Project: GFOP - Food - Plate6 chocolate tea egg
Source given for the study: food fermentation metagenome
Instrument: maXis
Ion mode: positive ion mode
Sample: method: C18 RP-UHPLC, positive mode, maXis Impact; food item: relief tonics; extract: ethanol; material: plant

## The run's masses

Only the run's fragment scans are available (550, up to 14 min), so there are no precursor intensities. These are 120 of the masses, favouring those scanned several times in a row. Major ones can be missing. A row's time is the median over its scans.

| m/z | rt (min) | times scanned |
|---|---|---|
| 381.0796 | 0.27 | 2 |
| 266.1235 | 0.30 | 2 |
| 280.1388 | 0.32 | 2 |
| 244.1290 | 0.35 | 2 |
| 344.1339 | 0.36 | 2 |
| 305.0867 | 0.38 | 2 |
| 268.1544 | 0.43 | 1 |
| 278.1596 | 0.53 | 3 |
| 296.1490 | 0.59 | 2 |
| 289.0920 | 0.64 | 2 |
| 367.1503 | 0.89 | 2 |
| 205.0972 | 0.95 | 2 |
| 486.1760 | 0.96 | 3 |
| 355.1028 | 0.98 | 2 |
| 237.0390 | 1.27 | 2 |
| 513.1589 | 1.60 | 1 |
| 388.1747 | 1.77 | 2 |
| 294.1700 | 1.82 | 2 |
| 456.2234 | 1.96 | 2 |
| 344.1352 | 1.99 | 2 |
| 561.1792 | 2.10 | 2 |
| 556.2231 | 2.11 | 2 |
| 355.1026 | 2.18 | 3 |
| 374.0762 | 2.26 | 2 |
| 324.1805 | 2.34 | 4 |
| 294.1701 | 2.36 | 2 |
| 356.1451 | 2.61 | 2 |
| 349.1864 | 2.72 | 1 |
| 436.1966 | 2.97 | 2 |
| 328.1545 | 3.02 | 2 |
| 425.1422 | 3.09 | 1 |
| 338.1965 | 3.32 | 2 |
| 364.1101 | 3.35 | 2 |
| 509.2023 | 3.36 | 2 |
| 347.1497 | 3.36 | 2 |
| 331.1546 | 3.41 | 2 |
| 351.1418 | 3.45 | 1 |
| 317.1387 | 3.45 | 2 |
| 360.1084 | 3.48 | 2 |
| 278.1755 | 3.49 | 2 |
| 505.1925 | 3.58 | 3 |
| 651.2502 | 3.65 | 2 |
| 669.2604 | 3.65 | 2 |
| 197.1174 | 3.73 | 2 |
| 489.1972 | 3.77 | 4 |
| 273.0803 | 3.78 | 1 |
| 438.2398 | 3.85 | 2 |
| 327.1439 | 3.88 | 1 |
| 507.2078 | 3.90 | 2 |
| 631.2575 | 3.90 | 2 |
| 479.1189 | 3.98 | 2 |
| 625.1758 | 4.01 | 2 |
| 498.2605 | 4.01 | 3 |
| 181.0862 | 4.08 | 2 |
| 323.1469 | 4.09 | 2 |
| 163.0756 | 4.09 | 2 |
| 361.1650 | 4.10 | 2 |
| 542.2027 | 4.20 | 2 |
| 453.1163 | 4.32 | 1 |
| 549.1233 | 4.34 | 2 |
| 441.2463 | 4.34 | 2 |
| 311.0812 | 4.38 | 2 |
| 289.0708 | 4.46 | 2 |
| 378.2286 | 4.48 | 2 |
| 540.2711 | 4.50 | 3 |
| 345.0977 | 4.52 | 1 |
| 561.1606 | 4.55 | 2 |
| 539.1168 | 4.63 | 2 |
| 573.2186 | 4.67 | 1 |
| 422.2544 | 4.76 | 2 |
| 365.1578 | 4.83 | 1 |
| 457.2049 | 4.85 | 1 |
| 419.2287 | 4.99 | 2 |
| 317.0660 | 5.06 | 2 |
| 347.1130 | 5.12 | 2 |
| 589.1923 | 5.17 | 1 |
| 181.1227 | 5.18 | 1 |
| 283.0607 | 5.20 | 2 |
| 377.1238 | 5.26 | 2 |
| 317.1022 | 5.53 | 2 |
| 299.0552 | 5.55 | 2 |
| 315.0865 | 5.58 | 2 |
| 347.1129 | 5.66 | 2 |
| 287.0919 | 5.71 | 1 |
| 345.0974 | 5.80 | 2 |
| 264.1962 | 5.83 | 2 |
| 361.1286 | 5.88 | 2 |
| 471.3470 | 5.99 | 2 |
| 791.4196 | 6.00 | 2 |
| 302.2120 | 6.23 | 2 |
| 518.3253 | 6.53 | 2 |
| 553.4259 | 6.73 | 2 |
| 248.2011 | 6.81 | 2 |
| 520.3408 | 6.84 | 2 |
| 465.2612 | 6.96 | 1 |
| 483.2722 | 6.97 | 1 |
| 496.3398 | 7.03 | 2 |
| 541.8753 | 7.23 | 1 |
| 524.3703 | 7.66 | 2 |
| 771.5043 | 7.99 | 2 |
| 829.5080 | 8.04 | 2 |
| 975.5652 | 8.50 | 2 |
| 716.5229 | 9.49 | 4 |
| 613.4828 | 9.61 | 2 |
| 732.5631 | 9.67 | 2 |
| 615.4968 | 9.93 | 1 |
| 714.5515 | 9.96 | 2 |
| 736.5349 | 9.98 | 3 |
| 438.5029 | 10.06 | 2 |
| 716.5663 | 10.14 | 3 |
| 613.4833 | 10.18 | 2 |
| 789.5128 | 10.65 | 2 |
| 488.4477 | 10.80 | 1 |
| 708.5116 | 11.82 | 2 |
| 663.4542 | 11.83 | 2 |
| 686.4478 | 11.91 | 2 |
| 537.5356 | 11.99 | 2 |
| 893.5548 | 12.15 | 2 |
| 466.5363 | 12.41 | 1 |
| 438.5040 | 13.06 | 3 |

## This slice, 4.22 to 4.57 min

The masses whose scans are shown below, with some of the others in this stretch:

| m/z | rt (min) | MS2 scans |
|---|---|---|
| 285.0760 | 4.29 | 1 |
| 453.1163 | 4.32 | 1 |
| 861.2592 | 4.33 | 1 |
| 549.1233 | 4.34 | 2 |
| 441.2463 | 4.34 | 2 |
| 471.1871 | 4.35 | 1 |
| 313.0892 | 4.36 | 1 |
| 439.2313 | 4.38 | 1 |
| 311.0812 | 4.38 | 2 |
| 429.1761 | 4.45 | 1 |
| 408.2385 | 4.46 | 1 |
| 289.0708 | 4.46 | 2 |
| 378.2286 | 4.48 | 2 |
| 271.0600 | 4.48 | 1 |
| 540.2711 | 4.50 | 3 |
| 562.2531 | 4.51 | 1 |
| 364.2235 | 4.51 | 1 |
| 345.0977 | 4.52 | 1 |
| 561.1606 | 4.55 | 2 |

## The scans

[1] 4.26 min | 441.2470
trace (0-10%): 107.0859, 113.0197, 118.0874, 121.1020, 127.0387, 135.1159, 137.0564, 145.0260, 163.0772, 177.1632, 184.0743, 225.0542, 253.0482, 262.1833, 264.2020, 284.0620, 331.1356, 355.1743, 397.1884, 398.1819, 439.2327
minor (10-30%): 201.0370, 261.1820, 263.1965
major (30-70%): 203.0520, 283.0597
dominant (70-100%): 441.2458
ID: Tentative composition C21H38NaO8+. This scan alone may not settle the call.

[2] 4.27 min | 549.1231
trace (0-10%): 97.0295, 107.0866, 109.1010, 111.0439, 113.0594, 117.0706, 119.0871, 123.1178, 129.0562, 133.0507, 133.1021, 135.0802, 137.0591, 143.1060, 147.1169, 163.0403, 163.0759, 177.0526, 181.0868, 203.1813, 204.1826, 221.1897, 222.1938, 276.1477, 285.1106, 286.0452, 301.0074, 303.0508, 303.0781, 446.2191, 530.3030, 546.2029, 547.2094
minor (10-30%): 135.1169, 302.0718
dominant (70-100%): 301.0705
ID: Tentative composition C25H25O14+.
Peaks:
301.0705 C16H13O6+
181.0868 C10H13O3+
163.0759 C10H11O2+
135.1169 C10H15+

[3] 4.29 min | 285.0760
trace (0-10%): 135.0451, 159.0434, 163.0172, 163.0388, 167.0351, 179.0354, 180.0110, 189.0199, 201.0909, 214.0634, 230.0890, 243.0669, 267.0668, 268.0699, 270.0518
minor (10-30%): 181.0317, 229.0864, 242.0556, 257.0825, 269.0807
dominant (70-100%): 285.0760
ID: Ion formula C16H13O5+; adduct and structure open.

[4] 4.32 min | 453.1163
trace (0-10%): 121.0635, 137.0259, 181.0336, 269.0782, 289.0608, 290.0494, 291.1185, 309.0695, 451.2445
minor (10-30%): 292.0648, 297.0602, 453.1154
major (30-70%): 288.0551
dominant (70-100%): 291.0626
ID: Tentatively Ononin, COc1ccc(-c2coc3cc(OC4OC(CO)C(O)C(O)C4O)ccc3c2=O)cc1 or a related isomer (C22H22O9, [M+Na]+).
Candidates for C22H22O9 [M+Na]+, with the chance of each:
0.48 Ononin, COc1ccc(-c2coc3cc(OC4OC(CO)C(O)C(O)C4O)ccc3c2=O)cc1
0.05 COc1ccc(-c2cc(=O)oc3cc(OC4OC(CO)C(O)C(O)C4O)ccc23)cc1
0.47 not listed
Peaks:
453.1154 precursor
297.0602 C13H13O8+
291.0626 C16H12NaO4+
269.0782 C14H14NaO4+

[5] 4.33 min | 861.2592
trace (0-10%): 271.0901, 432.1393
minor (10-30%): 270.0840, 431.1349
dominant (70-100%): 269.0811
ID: Tentative composition C44H45O18+. This ion alone may not settle the call.
Peaks:
431.1349 C22H23O9+
269.0811 C16H13O4+

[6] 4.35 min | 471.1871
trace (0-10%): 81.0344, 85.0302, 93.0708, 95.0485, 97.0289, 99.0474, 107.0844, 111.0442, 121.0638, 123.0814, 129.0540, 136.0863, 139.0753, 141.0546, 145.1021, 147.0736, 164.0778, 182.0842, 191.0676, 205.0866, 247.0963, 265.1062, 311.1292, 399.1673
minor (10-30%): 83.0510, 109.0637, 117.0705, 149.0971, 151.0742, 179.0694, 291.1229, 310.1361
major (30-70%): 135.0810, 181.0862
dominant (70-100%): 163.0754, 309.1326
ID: Tentative composition C22H31O11+.
Peaks:
291.1229 C16H19O5+
247.0963 C14H15O4+
205.0866 C12H13O3+
181.0862 C10H13O3+
163.0754 C10H11O2+
149.0971 C10H13O+
145.1021 C11H13+
141.0546 C7H9O3+
139.0753 C8H11O2+
135.0810 C9H11O+
129.0540 C6H9O3+
123.0814 C8H11O+
117.0705 C9H9+
111.0442 C6H7O2+
97.0289 C5H5O2+
95.0485 C6H7O+
93.0708 C7H9+
81.0344 C5H5O+

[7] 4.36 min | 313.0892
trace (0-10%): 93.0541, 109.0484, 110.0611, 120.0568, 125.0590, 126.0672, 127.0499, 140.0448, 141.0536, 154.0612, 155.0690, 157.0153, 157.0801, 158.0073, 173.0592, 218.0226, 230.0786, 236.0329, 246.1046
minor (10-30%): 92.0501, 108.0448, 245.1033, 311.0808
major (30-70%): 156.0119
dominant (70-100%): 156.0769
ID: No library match. No formula scored well. Low-mass fragments fit 156.0769 C6H10N3O2+, 154.0612 C6H8N3O2+, 108.0448 C6H6NO+, 92.0501 C6H6N+.

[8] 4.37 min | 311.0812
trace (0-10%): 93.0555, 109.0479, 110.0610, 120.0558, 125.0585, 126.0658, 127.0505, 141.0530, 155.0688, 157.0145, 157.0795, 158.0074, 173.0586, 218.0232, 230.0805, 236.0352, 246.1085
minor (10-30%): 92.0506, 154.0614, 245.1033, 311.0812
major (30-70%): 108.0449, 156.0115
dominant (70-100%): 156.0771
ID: [M+H]+ of C12H14N4O4S, probably Sulfadimethoxine, COc1cc(NS(=O)(=O)c2ccc(N)cc2)nc(OC)n1. Class: Benzene and substituted derivatives.
Candidates for C12H14N4O4S [M+H]+, with the chance of each:
0.79 Sulfadimethoxine, COc1cc(NS(=O)(=O)c2ccc(N)cc2)nc(OC)n1
0.09 sulphamoprine, COc1cc(OC)nc(NS(=O)(=O)c2ccc(N)cc2)n1
0.05 Sulfadoxine, COc1ncnc(NS(=O)(=O)c2ccc(N)cc2)c1OC
0.07 not listed
Peaks:
311.0812 precursor
245.1033 C12H13N4O2+
218.0232 C6H8N3O4S+
156.0771 C6H10N3O2+
156.0115 C6H6NO2S+
154.0614 C6H8N3O2+
108.0449 C6H6NO+
92.0506 C6H6N+

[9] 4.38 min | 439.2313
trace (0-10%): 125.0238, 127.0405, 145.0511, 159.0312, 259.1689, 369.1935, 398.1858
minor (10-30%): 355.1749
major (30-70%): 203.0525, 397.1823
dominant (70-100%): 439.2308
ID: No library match. No formula scored well. Precursor loses C6H12O6 to 259.1689. Low-mass fragments fit 145.0511 C7H5N4+, 125.0238 C6H5O3+.

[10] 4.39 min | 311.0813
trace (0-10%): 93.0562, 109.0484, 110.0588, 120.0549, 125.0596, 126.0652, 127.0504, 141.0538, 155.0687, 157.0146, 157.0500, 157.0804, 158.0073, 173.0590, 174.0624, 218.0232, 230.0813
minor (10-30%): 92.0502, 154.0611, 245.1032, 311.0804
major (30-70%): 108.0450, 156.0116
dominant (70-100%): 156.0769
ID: [M+H]+ of C12H14N4O4S, probably Sulfadimethoxine, COc1cc(NS(=O)(=O)c2ccc(N)cc2)nc(OC)n1. Class: Benzene and substituted derivatives.
Candidates for C12H14N4O4S [M+H]+, with the chance of each:
0.79 Sulfadimethoxine, COc1cc(NS(=O)(=O)c2ccc(N)cc2)nc(OC)n1
0.09 sulphamoprine, COc1cc(OC)nc(NS(=O)(=O)c2ccc(N)cc2)n1
0.05 Sulfadoxine, COc1ncnc(NS(=O)(=O)c2ccc(N)cc2)c1OC
0.07 not listed
Peaks:
311.0804 precursor
245.1032 C12H13N4O2+
218.0232 C6H8N3O4S+
156.0769 C6H10N3O2+
156.0116 C6H6NO2S+
154.0611 C6H8N3O2+
108.0450 C6H6NO+
92.0502 C6H6N+

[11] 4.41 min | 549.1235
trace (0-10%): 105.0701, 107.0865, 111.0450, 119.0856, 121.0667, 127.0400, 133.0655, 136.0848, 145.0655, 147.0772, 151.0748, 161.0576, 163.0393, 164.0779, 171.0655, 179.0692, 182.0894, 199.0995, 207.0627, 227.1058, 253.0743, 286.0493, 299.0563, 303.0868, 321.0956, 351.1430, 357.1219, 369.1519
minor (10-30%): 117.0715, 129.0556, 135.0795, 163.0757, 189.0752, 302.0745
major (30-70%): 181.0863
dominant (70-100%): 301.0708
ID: Likely formula C25H24O14 ([M+H]+, ion C25H25O14+).
Candidates for C25H24O14 [M+H]+, with the chance of each:
0.15 COc1c(OC2OC(COC(=O)CC(=O)O)C(O)C(O)C2O)cc2occ(-c3ccc(O)cc3)c(=O)c2c1O
0.14 COc1c(OC2OC(COC(=O)CC(=O)O)C(O)C(O)C2O)cc2oc(-c3ccc(O)cc3)cc(=O)c2c1O
0.03 Chrysoeriol 7-O-(6''-malonyl-glucoside), COc1cc(-c2cc(=O)c3c(O)cc(OC4OC(COC(=O)CC(=O)O)C(O)C(O)C4O)cc3o2)ccc1O
0.68 not listed
Peaks:
301.0708 C16H13O6+
299.0563 C16H11O6+
189.0752 C8H13O5+
181.0863 C10H13O3+
163.0757 C10H11O2+
163.0393 C9H7O3+
145.0655 C10H9O+
133.0655 C9H9O+
129.0556 C6H9O3+
111.0450 C6H7O2+
107.0865 C8H11+

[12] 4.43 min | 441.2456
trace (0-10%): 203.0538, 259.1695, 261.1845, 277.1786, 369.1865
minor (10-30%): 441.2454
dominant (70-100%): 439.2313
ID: Likely formula C21H38O8 ([M+Na]+, ion C21H38NaO8+).

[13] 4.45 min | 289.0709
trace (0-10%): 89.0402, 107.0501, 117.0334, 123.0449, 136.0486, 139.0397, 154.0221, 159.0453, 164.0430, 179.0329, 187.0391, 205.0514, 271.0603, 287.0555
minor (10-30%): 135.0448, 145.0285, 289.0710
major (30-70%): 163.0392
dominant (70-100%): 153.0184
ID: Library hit: Eriodictyol; C15H12O6; [M+H]+; O=C1CC(c2ccc(O)c(O)c2)Oc2cc(O)cc(O)c21. Alternative with the same formula: O=C1c2cc(O)cc(O)c2OCC1c1ccc(O)c(O)c1. (Flavonoids).
Peaks:
289.0710 precursor
271.0603 C15H11O5+
187.0391 C11H7O3+
163.0392 C9H7O3+
153.0184 C7H5O4+
145.0285 C9H5O2+
139.0397 C7H7O3+
135.0448 C8H7O2+
123.0449 C7H7O2+
117.0334 C8H5O+
107.0501 C7H7O+

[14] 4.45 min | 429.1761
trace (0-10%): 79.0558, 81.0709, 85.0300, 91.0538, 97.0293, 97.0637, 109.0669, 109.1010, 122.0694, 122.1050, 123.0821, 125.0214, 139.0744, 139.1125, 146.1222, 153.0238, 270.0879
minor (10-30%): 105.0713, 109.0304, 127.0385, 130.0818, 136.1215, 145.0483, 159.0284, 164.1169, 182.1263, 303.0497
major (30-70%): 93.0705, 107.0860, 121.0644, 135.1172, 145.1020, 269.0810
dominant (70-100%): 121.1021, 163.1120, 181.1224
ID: Likely formula C20H28O10 ([M+H]+, ion C20H29O10+).
Peaks:
181.1224 C11H17O2+
163.1120 C11H15O+
159.0284 C6H7O5+
145.1020 C11H13+
139.1125 C9H15O+
135.1172 C10H15+
127.0385 C6H7O3+
121.1021 C9H13+
121.0644 C8H9O+
109.1010 C8H13+
107.0860 C8H11+
97.0293 C5H5O2+
93.0705 C7H9+
91.0538 C7H7+
81.0709 C6H9+

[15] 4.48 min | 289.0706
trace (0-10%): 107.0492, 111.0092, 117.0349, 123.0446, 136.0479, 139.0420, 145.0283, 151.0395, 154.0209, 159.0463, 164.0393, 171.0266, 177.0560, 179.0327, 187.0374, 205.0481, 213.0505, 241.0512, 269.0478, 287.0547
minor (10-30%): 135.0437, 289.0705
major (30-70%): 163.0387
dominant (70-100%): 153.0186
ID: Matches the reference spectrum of Eriodictyol. Formula C15H12O6, ion [M+H]+, structure O=C1CC(c2ccc(O)c(O)c2)Oc2cc(O)cc(O)c21. The spectrum does not separate it from O=C1c2cc(O)cc(O)c2OCC1c1ccc(O)c(O)c1. Compound class: Phenylpropanoids and polyketides / Flavonoids.
Peaks:
289.0705 precursor
163.0387 C9H7O3+
153.0186 C7H5O4+
145.0283 C9H5O2+
135.0437 C8H7O2+
123.0446 C7H7O2+
107.0492 C7H7O+

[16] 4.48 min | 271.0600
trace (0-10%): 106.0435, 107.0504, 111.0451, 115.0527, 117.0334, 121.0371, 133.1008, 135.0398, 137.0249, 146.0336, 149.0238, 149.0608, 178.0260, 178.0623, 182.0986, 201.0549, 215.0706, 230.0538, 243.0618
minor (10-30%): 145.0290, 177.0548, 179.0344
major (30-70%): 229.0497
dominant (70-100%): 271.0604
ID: Ion formula C15H11O5+; adduct and structure open.
Peaks:
271.0604 precursor
229.0497 C13H9O4+
215.0706 C13H11O3+
201.0549 C12H9O3+
179.0344 C9H7O4+
149.0238 C8H5O3+
145.0290 C9H5O2+
117.0334 C8H5O+

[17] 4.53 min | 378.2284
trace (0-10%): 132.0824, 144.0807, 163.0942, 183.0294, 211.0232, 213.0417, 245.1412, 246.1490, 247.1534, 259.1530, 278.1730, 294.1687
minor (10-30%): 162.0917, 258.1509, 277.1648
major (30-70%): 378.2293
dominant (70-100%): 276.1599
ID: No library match. Formula candidates: C21H32NO5+, score 0.48. Low-mass fragments fit 144.0807 C10H10N+.

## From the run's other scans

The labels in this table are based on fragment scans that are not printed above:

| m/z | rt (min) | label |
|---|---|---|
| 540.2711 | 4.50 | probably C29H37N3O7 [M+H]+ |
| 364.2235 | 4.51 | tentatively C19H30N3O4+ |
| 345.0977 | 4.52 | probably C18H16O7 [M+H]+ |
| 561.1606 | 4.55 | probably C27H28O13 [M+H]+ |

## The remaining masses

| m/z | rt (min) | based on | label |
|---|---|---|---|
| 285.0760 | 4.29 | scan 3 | probably C16H13O5+ |
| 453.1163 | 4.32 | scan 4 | tentatively Ononin or an isomer, C22H22O9 [M+Na]+ |
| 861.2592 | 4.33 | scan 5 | tentatively C44H45O18+ |
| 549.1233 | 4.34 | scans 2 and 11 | probably C25H24O14 [M+H]+ |
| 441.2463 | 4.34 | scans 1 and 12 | probably C21H38O8 [M+Na]+ |
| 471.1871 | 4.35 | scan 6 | tentatively C22H31O11+ |
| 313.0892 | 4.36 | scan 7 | no label |
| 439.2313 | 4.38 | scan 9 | no label |
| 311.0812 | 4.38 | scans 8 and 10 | likely Sulfadimethoxine, C12H14N4O4S [M+H]+, often an added standard |
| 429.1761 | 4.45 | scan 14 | probably C20H28O10 [M+H]+ |
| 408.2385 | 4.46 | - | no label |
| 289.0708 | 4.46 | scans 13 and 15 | putatively Eriodictyol or an isomer, C15H12O6 [M+H]+ |
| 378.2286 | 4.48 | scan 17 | no label |
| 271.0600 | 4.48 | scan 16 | C15H11O5+ |
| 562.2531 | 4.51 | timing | probably [M+Na]+ of the molecule that gives 540.2711 (C29H37N3O7) |

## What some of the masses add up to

- At 4.50 min, 2 masses probably come from one molecule, C29H37N3O7: 540.2711 [M+H]+ and 562.2531 [M+Na]+.